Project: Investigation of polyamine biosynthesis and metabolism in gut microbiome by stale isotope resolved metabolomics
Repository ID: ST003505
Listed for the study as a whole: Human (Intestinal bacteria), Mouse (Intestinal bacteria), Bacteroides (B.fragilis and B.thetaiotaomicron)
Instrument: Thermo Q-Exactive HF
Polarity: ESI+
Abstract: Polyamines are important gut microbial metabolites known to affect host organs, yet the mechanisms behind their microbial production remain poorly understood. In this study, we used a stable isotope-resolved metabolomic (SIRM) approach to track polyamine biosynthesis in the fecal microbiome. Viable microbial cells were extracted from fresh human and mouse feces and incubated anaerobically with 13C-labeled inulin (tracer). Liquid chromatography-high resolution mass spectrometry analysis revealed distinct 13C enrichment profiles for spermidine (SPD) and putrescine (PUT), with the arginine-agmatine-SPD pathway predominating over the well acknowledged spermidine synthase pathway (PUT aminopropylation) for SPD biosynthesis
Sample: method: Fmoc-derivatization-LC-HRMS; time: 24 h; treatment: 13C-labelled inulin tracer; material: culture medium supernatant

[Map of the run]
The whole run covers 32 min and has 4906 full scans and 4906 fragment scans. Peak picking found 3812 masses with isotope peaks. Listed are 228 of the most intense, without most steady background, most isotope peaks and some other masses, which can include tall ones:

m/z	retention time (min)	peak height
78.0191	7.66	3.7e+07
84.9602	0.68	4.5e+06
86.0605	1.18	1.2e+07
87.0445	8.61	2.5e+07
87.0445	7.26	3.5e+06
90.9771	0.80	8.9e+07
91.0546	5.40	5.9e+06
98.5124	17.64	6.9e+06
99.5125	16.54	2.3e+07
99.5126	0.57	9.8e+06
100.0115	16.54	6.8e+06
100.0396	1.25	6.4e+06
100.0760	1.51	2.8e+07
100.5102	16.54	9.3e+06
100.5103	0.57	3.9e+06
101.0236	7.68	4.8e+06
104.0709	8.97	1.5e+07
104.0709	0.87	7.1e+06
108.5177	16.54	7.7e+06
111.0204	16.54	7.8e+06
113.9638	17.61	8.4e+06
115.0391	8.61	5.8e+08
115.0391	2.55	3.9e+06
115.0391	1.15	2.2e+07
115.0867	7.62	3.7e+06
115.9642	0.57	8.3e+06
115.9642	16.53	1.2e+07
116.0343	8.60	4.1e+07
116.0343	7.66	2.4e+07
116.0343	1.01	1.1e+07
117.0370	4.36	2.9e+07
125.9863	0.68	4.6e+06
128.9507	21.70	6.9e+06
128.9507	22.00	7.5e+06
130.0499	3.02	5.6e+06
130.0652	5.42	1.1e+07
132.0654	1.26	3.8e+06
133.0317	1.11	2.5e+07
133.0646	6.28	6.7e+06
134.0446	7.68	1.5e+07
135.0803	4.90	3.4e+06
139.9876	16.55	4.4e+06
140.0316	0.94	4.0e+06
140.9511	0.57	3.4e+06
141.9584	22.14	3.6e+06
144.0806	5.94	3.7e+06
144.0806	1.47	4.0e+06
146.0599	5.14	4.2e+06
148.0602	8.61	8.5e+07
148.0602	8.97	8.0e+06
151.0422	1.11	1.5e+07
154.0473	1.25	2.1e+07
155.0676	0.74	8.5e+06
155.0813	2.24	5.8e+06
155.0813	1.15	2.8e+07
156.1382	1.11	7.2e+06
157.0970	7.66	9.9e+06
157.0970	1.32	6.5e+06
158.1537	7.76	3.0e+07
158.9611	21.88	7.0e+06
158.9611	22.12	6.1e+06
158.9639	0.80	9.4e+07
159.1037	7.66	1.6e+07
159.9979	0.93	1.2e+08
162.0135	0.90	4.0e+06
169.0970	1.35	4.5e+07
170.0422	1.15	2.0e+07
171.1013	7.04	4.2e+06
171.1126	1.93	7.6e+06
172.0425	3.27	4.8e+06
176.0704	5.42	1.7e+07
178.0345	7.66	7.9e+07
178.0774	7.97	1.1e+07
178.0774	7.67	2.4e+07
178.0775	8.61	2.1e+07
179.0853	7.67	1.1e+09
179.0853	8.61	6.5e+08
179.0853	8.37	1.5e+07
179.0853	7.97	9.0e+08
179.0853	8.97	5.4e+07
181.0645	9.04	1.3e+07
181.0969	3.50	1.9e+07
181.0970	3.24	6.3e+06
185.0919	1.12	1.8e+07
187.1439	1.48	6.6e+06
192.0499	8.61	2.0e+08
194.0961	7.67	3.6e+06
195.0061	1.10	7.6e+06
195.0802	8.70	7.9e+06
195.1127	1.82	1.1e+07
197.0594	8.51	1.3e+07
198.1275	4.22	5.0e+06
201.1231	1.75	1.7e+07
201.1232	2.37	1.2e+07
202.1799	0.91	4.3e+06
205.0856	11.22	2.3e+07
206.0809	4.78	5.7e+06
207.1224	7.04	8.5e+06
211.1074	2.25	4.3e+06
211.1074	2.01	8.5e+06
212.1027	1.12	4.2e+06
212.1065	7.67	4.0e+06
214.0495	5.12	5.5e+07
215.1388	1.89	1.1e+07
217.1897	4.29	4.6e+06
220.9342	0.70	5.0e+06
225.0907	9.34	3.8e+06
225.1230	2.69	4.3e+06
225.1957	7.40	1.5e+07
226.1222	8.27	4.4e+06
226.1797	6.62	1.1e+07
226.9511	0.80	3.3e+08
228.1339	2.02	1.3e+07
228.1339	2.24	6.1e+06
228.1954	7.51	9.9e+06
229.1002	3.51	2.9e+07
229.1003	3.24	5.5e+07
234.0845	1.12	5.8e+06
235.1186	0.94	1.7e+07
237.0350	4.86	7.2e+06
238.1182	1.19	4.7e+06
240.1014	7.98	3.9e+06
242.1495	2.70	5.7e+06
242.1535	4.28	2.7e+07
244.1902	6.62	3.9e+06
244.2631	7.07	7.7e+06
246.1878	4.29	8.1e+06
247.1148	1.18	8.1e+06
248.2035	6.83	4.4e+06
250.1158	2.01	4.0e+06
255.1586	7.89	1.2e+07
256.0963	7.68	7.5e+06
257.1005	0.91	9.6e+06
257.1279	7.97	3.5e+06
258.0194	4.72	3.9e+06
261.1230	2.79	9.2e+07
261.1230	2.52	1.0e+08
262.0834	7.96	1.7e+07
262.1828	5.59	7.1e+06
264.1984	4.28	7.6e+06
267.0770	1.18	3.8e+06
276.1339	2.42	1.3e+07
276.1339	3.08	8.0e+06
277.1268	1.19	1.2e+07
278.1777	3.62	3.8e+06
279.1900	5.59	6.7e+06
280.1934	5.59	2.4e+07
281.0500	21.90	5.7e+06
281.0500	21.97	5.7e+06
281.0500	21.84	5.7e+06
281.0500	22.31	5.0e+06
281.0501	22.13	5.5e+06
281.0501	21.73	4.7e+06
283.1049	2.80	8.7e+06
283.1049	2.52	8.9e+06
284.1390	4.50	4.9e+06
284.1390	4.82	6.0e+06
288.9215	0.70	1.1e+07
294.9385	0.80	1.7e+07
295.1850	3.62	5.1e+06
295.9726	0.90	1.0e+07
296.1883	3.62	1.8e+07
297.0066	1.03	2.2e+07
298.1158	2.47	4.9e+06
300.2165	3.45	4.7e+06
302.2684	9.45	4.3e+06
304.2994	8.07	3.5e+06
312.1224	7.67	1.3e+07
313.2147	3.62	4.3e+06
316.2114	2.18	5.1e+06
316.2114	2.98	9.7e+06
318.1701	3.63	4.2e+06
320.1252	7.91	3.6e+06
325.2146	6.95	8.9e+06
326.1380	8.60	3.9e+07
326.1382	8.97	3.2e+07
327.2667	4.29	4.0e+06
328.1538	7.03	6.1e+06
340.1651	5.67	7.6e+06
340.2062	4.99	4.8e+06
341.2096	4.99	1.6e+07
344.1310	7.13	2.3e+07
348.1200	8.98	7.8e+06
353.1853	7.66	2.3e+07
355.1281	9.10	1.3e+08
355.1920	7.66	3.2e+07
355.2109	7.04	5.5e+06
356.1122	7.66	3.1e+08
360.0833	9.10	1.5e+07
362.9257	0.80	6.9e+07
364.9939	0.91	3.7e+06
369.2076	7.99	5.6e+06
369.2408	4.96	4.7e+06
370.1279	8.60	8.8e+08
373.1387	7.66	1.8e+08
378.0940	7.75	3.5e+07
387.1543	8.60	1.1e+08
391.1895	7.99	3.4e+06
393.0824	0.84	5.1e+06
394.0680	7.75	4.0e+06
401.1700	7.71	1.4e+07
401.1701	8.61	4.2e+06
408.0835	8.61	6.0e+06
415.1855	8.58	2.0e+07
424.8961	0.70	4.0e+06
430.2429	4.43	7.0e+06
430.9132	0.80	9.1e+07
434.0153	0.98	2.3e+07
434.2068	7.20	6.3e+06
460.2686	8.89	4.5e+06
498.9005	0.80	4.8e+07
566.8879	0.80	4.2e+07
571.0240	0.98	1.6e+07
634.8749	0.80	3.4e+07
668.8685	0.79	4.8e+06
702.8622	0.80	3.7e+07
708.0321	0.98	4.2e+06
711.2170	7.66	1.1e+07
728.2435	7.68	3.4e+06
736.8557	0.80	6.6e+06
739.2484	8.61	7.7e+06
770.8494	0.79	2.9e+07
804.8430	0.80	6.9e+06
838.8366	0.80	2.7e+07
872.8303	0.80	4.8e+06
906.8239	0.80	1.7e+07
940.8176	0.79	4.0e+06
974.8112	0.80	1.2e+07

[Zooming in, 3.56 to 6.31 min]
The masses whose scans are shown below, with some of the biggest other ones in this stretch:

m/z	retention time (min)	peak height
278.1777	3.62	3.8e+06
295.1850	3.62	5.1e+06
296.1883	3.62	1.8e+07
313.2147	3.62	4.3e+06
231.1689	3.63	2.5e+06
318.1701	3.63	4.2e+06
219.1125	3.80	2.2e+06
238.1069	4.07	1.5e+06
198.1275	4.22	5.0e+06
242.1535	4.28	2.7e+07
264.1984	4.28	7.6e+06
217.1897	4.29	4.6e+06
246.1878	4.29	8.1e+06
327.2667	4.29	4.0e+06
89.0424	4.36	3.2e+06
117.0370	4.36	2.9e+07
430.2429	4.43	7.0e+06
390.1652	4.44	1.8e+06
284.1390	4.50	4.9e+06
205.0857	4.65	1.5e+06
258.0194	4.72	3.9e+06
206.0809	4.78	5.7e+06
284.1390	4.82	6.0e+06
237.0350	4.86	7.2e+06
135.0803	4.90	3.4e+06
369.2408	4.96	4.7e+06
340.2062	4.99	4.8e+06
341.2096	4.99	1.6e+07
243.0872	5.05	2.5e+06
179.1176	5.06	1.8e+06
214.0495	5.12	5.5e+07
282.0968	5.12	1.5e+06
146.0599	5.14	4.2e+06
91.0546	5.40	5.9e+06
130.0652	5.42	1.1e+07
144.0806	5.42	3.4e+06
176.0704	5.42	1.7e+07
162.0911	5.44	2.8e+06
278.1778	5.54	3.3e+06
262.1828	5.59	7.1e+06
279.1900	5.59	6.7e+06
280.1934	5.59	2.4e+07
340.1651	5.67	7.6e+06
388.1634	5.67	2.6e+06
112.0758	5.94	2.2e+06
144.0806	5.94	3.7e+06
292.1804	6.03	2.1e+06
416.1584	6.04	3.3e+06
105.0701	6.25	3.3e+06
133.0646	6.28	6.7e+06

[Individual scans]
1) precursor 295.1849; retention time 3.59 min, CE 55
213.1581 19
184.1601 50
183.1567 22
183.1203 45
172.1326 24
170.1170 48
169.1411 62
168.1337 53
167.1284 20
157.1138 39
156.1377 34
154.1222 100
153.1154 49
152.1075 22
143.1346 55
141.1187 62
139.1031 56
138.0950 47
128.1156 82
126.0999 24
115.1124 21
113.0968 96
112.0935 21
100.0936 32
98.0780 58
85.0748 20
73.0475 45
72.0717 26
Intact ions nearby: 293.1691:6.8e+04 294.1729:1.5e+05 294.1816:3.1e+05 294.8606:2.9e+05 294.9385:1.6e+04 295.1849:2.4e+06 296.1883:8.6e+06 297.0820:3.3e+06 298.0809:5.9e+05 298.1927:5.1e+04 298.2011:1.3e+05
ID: Small ions: 152.1075 C9H14NO+. No formula scored well. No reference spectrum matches.

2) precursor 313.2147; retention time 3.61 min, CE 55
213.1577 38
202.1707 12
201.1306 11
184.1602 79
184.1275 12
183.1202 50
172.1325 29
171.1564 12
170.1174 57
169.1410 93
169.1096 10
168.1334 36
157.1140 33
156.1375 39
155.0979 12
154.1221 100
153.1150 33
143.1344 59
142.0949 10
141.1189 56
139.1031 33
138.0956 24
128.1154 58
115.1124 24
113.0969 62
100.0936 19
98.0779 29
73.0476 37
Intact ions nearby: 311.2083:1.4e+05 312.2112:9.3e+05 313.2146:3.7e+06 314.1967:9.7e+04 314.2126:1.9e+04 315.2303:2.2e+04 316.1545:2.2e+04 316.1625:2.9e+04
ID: Small ions: 115.1124 C7H15O+. No formula scored well. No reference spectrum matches.

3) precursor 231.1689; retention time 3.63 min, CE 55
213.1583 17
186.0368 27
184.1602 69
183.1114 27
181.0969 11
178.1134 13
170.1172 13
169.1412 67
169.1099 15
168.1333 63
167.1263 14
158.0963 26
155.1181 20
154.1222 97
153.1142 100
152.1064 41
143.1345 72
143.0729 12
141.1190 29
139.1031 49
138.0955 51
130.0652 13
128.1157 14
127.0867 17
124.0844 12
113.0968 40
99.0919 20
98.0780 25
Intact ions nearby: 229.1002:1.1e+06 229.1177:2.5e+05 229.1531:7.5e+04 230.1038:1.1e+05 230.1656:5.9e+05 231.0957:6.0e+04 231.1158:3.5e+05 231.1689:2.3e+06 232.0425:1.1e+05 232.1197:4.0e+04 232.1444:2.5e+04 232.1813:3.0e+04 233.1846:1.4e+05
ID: Precursor loses H2O to 213.1583. Small ions: 155.1181 C8H15N2O+, 127.0867 C6H11N2O+, 99.0919 C5H11N2+. No formula scored well. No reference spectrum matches.

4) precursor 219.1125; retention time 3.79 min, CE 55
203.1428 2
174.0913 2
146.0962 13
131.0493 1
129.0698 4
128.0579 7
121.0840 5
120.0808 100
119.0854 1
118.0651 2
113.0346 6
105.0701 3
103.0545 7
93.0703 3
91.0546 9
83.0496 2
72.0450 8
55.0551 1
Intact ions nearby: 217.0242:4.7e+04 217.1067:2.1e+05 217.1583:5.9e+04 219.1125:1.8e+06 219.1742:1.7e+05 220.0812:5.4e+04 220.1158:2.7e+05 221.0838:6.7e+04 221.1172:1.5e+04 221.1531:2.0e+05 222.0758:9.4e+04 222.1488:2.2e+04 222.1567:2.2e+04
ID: Ion C12H15N2O2+, likely [M+H]+ of C12H14N2O2; structure open.
Peak formulas, by exact mass: 72.0450: C3H6NO+; 91.0546: C7H7+; 103.0545: C8H7+; 113.0346: C4H5N2O2+; 120.0808: C8H10N+ (loss of C4H5NO2); 146.0962: C10H12N+ (loss of C2H3NO2)
Structure candidates for C12H14N2O2 [M+H]+, most likely first: 0.45 Cyclo(L-Phe-Ala), CC1NC(=O)C(Cc2ccccc2)NC1=O; 0.55 other

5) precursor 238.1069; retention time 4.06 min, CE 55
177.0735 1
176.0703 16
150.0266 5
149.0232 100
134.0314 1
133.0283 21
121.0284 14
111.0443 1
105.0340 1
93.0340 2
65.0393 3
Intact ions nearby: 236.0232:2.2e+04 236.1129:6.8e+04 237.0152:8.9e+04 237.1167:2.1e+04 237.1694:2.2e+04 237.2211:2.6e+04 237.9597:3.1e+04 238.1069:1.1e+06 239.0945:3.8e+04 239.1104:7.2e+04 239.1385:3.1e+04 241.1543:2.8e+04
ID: Ion C12H16NO4+, likely [M+H]+ of C12H15NO4; structure open.
Peak formulas, by exact mass: 121.0284: C7H5O2+; 133.0283: C8H5O2+; 149.0232: C8H5O3+ (loss of C4H11NO); 176.0703: C10H10NO2+ (loss of C2H6O2)
Structure candidates for C12H15NO4 [M+H]+, most likely first: 0.20 CN(C)C(=O)c1ccccc1C(=O)OCCO (in silico); 0.80 other

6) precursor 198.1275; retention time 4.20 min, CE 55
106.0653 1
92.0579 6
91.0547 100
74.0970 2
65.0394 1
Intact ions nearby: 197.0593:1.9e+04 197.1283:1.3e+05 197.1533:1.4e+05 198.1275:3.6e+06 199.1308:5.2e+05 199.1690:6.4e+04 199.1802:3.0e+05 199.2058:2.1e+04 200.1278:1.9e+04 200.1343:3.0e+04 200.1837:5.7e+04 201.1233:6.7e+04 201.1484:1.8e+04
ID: Composition C14H16N+; not identified further. Class: Benzene and substituted derivatives.
Peak formulas, by exact mass: 91.0547: C7H7+

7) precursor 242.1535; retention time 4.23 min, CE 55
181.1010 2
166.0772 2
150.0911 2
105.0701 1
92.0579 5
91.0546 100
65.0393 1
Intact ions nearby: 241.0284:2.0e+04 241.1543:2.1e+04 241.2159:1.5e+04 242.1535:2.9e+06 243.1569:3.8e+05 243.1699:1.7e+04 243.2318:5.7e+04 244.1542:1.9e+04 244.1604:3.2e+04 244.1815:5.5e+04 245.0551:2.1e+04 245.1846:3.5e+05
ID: Composition C16H20NO+; not identified further.
Peak formulas, by exact mass: 91.0546: C7H7+

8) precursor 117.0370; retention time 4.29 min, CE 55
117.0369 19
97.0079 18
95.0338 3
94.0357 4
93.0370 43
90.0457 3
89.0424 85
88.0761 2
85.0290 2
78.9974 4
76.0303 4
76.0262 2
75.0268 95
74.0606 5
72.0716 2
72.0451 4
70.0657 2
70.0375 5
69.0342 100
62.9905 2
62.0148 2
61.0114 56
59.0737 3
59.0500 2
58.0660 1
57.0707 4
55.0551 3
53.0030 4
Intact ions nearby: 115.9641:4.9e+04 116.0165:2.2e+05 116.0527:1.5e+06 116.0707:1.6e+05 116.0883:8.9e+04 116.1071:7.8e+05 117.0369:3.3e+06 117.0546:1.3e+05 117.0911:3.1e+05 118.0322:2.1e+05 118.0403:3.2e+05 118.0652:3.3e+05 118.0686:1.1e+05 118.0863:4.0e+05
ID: Composition C5H9OS+; not identified further.
Peak formulas, by exact mass: 61.0114: C2H5S+ (loss of C3H4O); 69.0342: C4H5O+ (loss of CH4S); 75.0268: C3H7S+ (loss of C2H2O); 89.0424: C4H9S+ (loss of CO); 117.0369: C5H9OS+ (precursor)
Structure candidates for C5H8OS [M+H]+, most likely first: 0.23 3-methylsulfanylbut-2-enal, CSC(C)=CC=O; 0.12 CSC=C(C)C=O (in silico); 0.09 2-methylsulfanylbut-2-enal, CC=C(C=O)SC; 0.04 S-methyl 2-methylprop-2-enethioate, C=C(C)C(=O)SC; 0.52 other

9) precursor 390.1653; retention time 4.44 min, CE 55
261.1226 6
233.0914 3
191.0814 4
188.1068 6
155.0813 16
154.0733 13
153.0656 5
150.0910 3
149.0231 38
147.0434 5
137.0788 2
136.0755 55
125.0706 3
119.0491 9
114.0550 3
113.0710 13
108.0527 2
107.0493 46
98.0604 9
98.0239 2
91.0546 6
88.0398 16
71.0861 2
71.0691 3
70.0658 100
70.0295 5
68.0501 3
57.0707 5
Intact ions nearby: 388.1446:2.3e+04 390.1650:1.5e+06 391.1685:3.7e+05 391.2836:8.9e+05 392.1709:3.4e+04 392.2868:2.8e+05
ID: Ion C19H24N3O6+, likely [M+H]+ of C19H23N3O6; structure open.
Peak formulas, by exact mass: 57.0707: C4H9+; 70.0295: C3H4NO+; 70.0658: C4H8N+; 88.0398: C3H6NO2+; 91.0546: C7H7+; 98.0604: C5H8NO+; 107.0493: C7H7O+; 113.0710: C5H9N2O+; 119.0491: C8H7O+; 136.0755: C8H10NO+; 147.0434: C9H7O2+; 149.0231: C8H5O3+; 153.0656: C7H9N2O2+; 154.0733: C7H10N2O2+•; 155.0813: C7H11N2O2+; 188.1068: C12H14NO+

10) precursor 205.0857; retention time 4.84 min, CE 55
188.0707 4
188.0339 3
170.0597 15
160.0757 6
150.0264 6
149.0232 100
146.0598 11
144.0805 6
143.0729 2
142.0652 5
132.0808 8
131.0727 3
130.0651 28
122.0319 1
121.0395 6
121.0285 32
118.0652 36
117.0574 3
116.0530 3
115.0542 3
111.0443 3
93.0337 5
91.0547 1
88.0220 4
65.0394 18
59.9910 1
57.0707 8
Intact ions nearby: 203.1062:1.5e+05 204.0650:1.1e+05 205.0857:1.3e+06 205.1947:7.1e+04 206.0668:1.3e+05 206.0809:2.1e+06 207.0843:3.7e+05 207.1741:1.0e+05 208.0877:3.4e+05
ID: Composition C12H13O3+; not identified further.
Peak formulas, by exact mass: 57.0707: C4H9+; 65.0394: C5H5+; 93.0337: C6H5O+; 121.0285: C7H5O2+ (loss of C5H8O); 149.0232: C8H5O3+ (loss of C4H8)
Structure candidates for C12H14O4 [M+H-H2O]+, most likely first: 0.07 Monobutyl phthalate, CCCCOC(=O)c1ccccc1C(=O)O; 0.04 Diethyl phthalate, CCOC(=O)c1ccccc1C(=O)OCC; 0.89 other

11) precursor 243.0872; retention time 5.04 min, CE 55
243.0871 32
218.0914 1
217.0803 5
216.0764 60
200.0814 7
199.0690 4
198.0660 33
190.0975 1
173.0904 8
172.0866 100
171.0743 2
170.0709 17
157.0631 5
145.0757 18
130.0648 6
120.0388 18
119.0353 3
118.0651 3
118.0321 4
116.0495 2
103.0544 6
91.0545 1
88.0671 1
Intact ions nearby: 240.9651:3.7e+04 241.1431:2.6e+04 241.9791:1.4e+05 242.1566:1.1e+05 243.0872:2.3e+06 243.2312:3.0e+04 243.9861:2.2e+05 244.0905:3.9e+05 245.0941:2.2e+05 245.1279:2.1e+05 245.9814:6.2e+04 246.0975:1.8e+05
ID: Best structure, with high confidence: lumichrome, Cc1cc2nc3[nH]c(=O)[nH]c(=O)c3nc2cc1C (C12H10N4O2, [M+H]+). Class: Pteridines and derivatives.
Peak formulas, by exact mass: 103.0544: C8H7+; 130.0648: C9H8N+; 145.0757: C9H9N2+ (loss of C3H2N2O2); 170.0709: C10H8N3+ (loss of C2H3NO2); 172.0866: C10H10N3+ (loss of C2HNO2); 198.0660: C11H8N3O+ (loss of CH3NO); 200.0814: C11H10N3O+ (loss of HNCO); 216.0764: C11H10N3O2+ (loss of HCN); 243.0871: C12H11N4O2+ (precursor)
Structure candidates for C12H10N4O2 [M+H]+, most likely first: 0.92 lumichrome, Cc1cc2nc3[nH]c(=O)[nH]c(=O)c3nc2cc1C; 0.08 other

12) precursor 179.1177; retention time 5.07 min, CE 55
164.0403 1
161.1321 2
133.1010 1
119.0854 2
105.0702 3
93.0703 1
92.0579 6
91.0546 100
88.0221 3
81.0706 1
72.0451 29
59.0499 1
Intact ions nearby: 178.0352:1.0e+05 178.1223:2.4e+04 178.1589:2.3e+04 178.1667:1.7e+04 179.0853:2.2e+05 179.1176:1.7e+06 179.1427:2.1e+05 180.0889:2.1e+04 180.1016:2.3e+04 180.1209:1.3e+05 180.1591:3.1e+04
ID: Composition C10H15N2O+; not identified further.
Peak formulas, by exact mass: 72.0451: C3H6NO+; 91.0546: C7H7+ (loss of C3H8N2O)

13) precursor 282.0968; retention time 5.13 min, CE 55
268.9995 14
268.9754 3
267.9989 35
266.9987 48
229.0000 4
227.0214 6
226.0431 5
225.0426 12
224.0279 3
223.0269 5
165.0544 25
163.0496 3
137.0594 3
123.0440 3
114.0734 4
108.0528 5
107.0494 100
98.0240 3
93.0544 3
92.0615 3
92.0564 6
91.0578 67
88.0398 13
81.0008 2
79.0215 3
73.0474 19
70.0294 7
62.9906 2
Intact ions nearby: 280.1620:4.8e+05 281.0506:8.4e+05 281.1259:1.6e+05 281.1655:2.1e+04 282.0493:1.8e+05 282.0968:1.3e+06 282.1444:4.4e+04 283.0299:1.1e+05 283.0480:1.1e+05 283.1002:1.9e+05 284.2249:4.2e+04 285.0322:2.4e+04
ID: Best ion formula, uncertain: C13H16NO6+. Much of the strong signal is not assigned to this ion.

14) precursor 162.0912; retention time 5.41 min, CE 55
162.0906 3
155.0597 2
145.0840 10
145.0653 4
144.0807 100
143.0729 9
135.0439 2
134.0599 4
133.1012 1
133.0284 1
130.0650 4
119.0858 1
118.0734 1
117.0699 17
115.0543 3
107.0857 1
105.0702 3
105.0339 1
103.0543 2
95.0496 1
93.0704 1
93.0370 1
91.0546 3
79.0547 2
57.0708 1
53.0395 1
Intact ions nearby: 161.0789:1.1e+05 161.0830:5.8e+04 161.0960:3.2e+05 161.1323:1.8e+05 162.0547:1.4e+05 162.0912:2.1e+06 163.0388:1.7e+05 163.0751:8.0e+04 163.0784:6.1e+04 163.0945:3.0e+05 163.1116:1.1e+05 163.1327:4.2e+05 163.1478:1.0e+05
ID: Ion C10H12NO+, likely [M+H]+ of C10H11NO; structure open.
Peak formulas, by exact mass: 117.0699: C9H9+ (loss of CH3NO); 130.0650: C9H8N+ (loss of CH4O); 134.0599: C8H8NO+ (loss of C2H4); 144.0807: C10H10N+ (loss of H2O); 162.0906: C10H12NO+ (precursor)
Structure candidates for C10H11NO [M+H]+, most likely first: 0.31 Indole-3-ethanol, OCCc1c[nH]c2ccccc12; 0.03 2-(2H-isoindol-5-yl)ethanol, OCCc1ccc2c[nH]cc2c1; 0.66 other

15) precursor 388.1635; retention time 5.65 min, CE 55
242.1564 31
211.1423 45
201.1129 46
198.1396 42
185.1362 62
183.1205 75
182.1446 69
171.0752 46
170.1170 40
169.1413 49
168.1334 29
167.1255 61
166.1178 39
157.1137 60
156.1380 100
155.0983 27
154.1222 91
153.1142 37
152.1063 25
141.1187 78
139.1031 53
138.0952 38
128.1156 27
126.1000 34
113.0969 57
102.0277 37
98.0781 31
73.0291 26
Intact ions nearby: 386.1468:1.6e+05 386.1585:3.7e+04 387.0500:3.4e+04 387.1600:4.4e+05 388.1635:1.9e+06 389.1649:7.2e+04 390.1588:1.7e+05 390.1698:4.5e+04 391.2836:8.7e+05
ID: Small ions: 153.1142 C7H13N4+. No formula scored well. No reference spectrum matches.

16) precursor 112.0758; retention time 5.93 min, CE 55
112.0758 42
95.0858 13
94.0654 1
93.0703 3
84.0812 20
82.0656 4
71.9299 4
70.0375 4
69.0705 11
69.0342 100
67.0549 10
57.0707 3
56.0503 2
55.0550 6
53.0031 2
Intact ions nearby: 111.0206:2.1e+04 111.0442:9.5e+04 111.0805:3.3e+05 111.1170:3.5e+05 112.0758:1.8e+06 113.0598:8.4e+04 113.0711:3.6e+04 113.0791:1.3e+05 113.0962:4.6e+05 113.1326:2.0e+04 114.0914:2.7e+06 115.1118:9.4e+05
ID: Composition C6H10NO+; not identified further.
Peak formulas, by exact mass: 55.0550: C4H7+ (loss of C2H3NO); 67.0549: C5H7+ (loss of CH3NO); 69.0342: C4H5O+ (loss of C2H5N); 69.0705: C5H9+ (loss of HNCO); 84.0812: C5H10N+ (loss of CO); 112.0758: C6H10NO+ (precursor)

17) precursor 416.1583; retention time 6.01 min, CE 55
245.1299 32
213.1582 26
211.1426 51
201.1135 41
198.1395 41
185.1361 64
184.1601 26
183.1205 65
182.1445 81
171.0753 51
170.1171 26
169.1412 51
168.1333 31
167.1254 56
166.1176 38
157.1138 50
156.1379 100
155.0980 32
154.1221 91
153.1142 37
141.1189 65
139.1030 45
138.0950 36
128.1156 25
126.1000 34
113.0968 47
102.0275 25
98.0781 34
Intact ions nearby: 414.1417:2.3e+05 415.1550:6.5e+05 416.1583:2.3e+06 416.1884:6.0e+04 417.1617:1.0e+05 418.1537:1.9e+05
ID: Small ions: 153.1142 C7H13N4+. No formula scored well. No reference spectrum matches.

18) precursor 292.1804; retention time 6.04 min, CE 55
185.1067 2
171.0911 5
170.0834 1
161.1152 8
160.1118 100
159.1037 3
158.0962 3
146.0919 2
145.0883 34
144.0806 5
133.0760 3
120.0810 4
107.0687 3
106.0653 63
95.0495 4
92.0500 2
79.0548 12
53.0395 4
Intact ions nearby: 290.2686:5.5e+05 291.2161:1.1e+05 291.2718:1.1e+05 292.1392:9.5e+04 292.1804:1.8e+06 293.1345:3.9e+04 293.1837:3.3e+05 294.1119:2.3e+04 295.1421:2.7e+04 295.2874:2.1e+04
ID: Composition C19H22N3+; not identified further.
Peak formulas, by exact mass: 79.0548: C6H7+; 106.0653: C7H8N+; 120.0810: C8H10N+; 144.0806: C10H10N+; 145.0883: C10H11N+•; 160.1118: C11H14N+; 171.0911: C11H11N2+

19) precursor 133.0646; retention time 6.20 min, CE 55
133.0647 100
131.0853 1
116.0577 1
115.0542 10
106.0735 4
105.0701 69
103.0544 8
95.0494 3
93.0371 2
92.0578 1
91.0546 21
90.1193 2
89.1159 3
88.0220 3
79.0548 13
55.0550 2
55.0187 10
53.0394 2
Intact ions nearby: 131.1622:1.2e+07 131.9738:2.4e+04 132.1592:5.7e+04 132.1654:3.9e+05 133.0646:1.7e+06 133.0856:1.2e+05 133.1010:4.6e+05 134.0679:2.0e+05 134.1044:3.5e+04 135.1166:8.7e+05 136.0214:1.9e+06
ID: Composition C9H9O+; not identified further.
Peak formulas, by exact mass: 55.0187: C3H3O+ (loss of C6H6); 79.0548: C6H7+ (loss of C3H2O); 91.0546: C7H7+ (loss of C2H2O); 95.0494: C6H7O+ (loss of C3H2); 103.0544: C8H7+ (loss of CH2O); 105.0701: C8H9+ (loss of CO); 115.0542: C9H7+ (loss of H2O); 133.0647: C9H9O+ (precursor)

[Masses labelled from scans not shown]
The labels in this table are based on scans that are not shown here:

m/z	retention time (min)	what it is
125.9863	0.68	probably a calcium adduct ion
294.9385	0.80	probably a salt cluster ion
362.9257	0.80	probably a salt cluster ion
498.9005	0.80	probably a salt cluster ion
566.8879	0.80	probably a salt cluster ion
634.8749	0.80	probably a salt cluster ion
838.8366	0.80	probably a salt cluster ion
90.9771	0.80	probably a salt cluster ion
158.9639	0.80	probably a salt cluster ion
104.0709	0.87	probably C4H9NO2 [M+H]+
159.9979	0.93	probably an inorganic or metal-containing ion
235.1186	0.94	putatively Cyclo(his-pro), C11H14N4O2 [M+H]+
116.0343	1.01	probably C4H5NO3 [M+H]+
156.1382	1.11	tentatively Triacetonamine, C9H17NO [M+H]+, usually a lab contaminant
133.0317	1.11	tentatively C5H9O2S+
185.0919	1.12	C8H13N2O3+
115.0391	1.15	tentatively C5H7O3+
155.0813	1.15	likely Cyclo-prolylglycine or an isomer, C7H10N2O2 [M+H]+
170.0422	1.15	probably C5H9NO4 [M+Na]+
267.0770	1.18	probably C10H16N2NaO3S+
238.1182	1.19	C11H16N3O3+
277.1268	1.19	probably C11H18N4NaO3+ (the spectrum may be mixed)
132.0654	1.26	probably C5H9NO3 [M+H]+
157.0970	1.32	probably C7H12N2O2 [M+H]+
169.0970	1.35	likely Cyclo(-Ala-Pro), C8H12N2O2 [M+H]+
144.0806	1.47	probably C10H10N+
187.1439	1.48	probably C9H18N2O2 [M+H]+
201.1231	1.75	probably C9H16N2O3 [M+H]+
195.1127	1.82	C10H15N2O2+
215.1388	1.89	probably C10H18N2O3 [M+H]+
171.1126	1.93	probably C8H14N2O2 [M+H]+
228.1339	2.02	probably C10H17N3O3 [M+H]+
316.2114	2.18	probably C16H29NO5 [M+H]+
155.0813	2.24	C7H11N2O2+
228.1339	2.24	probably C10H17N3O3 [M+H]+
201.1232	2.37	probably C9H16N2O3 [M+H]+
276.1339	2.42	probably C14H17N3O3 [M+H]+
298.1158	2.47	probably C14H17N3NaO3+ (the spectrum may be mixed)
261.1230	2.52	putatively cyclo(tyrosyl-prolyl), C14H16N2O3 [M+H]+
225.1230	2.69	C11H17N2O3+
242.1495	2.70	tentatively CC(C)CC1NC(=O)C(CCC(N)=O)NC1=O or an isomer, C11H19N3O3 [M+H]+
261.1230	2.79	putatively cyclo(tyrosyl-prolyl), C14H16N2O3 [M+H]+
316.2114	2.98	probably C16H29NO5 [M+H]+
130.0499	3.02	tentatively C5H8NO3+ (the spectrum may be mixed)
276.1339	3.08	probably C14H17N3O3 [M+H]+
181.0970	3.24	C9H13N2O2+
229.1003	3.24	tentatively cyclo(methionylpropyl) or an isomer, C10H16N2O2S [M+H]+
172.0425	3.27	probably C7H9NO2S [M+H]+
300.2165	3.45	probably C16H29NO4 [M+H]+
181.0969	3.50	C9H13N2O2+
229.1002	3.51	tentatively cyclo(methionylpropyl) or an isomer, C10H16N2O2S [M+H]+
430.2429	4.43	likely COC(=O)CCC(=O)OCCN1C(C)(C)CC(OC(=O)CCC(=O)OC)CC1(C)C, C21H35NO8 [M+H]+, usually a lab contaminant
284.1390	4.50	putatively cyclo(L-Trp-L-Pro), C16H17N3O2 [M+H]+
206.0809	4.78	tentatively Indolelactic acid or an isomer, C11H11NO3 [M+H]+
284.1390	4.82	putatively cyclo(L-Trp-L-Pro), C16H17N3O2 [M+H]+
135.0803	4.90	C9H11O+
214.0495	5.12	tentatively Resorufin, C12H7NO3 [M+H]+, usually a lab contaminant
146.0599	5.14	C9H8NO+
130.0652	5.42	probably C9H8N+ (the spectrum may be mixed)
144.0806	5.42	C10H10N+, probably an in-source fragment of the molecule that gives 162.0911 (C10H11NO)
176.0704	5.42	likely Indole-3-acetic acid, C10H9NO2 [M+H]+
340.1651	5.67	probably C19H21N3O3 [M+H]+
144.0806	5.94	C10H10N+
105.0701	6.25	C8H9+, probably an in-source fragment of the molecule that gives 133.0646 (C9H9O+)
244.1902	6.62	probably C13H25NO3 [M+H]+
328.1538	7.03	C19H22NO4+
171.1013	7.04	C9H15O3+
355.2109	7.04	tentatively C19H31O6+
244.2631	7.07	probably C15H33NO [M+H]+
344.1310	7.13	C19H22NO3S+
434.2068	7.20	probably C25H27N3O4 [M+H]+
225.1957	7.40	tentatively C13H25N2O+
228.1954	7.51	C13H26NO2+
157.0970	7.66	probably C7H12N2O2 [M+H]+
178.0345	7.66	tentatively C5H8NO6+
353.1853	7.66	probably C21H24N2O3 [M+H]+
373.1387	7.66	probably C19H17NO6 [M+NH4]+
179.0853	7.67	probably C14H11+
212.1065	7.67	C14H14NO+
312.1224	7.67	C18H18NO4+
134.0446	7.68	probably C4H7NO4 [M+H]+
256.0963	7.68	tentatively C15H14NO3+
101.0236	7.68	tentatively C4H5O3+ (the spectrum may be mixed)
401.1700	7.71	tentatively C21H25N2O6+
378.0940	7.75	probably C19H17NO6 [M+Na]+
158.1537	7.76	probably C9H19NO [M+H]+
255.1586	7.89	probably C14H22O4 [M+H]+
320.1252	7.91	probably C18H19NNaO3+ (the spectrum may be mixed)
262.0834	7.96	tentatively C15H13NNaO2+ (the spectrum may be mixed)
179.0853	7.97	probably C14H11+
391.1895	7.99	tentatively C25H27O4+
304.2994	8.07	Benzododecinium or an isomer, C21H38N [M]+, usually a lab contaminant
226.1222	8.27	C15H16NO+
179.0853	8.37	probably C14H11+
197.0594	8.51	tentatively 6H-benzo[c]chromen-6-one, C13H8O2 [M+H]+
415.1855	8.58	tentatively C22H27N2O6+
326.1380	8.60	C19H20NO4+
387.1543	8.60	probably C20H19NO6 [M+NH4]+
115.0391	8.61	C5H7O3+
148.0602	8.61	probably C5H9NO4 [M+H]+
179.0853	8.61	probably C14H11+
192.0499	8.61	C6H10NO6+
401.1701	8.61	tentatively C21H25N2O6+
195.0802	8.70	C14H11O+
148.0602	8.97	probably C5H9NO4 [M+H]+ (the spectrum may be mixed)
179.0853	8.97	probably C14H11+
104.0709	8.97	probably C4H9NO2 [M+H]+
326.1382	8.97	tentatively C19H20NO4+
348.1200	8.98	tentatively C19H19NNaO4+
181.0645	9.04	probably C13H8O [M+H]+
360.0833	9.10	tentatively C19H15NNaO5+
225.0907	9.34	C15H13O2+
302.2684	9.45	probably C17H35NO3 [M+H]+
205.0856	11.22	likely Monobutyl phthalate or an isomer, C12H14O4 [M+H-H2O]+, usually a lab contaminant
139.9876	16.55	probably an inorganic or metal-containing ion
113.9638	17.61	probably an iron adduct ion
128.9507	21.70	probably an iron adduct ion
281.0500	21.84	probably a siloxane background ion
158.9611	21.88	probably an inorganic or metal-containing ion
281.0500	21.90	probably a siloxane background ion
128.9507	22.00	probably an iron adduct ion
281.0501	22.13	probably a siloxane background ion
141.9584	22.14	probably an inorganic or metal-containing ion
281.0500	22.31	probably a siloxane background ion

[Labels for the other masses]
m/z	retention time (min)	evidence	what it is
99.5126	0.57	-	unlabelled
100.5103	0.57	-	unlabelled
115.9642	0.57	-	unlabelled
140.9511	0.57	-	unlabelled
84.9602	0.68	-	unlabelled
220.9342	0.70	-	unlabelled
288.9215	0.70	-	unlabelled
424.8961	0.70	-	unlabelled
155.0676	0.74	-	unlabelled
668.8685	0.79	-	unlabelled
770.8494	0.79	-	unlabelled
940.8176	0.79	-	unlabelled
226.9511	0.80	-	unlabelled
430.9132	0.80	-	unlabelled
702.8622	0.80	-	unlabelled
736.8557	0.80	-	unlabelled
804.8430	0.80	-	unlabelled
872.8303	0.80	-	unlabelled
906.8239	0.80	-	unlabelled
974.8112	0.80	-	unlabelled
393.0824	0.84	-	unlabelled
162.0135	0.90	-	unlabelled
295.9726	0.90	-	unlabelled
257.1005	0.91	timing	probably [M+Na]+ of the molecule that gives 235.1186 (putatively Cyclo(his-pro))
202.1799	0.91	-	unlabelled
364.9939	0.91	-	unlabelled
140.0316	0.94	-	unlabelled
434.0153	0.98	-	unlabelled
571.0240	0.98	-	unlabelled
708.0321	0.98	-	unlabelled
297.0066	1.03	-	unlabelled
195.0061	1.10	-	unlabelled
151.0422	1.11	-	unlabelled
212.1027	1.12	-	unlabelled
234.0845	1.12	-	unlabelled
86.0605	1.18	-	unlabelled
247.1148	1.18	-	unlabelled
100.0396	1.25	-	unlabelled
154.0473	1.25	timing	probably [M+Na]+ of the molecule that gives 132.0654 (C5H9NO3)
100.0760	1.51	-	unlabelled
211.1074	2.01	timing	probably [M+H-NH3]+ of the molecule that gives 228.1339 (C10H17N3O3)
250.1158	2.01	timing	probably [M+Na]+ of the molecule that gives 228.1339 (C10H17N3O3)
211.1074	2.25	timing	probably [M+H-NH3]+ of the molecule that gives 228.1339 (C10H17N3O3)
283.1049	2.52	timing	probably [M+Na]+ of the molecule that gives 261.1230 (putatively cyclo(tyrosyl-prolyl))
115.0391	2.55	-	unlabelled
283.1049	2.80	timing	probably [M+Na]+ of the molecule that gives 261.1230 (putatively cyclo(tyrosyl-prolyl))
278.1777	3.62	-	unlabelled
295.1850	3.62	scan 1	unlabelled
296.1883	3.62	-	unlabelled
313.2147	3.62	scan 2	unlabelled
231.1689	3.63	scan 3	unlabelled
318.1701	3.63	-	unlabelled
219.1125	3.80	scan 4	probably C12H14N2O2 [M+H]+
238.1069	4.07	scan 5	probably C12H15NO4 [M+H]+
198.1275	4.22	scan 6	C14H16N+
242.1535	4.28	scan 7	C16H20NO+
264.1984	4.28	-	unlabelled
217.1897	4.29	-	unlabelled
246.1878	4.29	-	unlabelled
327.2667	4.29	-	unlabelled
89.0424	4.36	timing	probably an in-source fragment of the molecule that gives 117.0370 (C5H9OS+)
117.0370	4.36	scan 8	C5H9OS+
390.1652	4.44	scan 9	probably C19H23N3O6 [M+H]+
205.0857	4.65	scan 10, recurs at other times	C12H13O3+ (perhaps background, or a peak's tail)
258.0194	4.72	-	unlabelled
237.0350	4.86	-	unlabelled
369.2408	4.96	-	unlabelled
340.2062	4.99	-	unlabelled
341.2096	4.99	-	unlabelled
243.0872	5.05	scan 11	lumichrome, C12H10N4O2 [M+H]+
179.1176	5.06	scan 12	C10H15N2O+
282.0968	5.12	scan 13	tentatively C13H16NO6+ (the spectrum may be mixed)
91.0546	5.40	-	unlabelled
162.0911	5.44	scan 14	probably C10H11NO [M+H]+
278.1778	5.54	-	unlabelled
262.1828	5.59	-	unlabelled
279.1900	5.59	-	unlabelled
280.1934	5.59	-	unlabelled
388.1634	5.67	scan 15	unlabelled
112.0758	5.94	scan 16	C6H10NO+
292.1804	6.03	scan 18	C19H22N3+
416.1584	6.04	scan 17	unlabelled
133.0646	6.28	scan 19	C9H9O+
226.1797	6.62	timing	probably [M+H-H2O]+ of the molecule that gives 244.1902 (C13H25NO3)
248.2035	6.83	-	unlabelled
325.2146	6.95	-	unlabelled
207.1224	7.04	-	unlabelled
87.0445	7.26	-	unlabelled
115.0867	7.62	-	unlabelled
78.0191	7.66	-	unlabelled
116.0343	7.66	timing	probably [M+H-H2O]+ of the molecule that gives 134.0446 (C4H7NO4)
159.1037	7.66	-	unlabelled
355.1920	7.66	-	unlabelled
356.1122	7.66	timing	probably [M+H]+ of the molecule that gives 373.1387 (C19H17NO6)
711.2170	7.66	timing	probably [2M+H]+ of the molecule that gives 373.1387 (C19H17NO6)
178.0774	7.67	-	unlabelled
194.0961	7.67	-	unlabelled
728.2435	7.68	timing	probably [2M+NH4]+ of the molecule that gives 373.1387 (C19H17NO6)
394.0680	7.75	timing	probably [M+K]+ of the molecule that gives 378.0940 (C19H17NO6)
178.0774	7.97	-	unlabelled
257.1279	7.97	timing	probably [M+NH4]+ of the molecule that gives 262.0834 (tentatively C15H13NO2)
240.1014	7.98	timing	probably [M+H]+ of the molecule that gives 262.0834 (tentatively C15H13NO2)
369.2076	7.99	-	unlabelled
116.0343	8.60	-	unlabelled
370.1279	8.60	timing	probably [M+H]+ of the molecule that gives 387.1543 (C20H19NO6)
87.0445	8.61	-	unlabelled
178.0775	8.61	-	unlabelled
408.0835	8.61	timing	probably [M+K]+ of the molecule that gives 387.1543 (C20H19NO6)
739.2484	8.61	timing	probably [2M+H]+ of the molecule that gives 387.1543 (C20H19NO6)
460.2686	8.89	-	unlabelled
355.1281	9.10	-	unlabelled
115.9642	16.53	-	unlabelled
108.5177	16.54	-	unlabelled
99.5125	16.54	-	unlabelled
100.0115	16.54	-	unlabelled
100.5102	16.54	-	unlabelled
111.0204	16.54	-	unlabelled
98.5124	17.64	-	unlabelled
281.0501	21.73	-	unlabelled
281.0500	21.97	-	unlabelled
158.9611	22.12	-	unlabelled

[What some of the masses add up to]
- At 0.94 min, 2 masses probably come from one molecule, putatively Cyclo(his-pro) (C11H14N4O2): 235.1186 [M+H]+ and 257.1005 [M+Na]+.
- At 1.26 min, 2 masses probably come from one molecule, C5H9NO3: 132.0654 [M+H]+ and 154.0473 [M+Na]+.
- At 2.02 min, 3 masses probably come from one molecule, C10H17N3O3: 228.1339 [M+H]+, 250.1158 [M+Na]+ and 211.1074 [M+H-NH3]+.
- At 2.24 min, 2 masses probably come from one molecule, C10H17N3O3: 228.1339 [M+H]+ and 211.1074 [M+H-NH3]+.
- At 2.52 min, 2 masses probably come from one molecule, putatively cyclo(tyrosyl-prolyl) (C14H16N2O3): 261.1230 [M+H]+ and 283.1049 [M+Na]+.
- At 2.79 min, 2 masses probably come from one molecule, putatively cyclo(tyrosyl-prolyl) (C14H16N2O3): 261.1230 [M+H]+ and 283.1049 [M+Na]+.
- At 5.44 min, 2 masses probably come from one molecule, C10H11NO: 162.0911 [M+H]+ and 144.0806 fragment.
- At 6.62 min, 2 masses probably come from one molecule, C13H25NO3: 244.1902 [M+H]+ and 226.1797 [M+H-H2O]+.
- At 7.66 min, 4 masses probably come from one molecule, C19H17NO6: 373.1387 [M+NH4]+, 356.1122 [M+H]+, 711.2170 [2M+H]+ and 728.2435 [2M+NH4]+.
- At 7.68 min, 2 masses probably come from one molecule, C4H7NO4: 134.0446 [M+H]+ and 116.0343 [M+H-H2O]+.
- At 7.75 min, 2 masses probably come from one molecule, C19H17NO6: 378.0940 [M+Na]+ and 394.0680 [M+K]+.
- At 7.96 min, 3 masses probably come from one molecule, C15H13NO2: 262.0834 [M+Na]+, 240.1014 [M+H]+ and 257.1279 [M+NH4]+.
- At 8.60 min, 4 masses probably come from one molecule, C20H19NO6: 387.1543 [M+NH4]+, 370.1279 [M+H]+, 408.0835 [M+K]+ and 739.2484 [2M+H]+.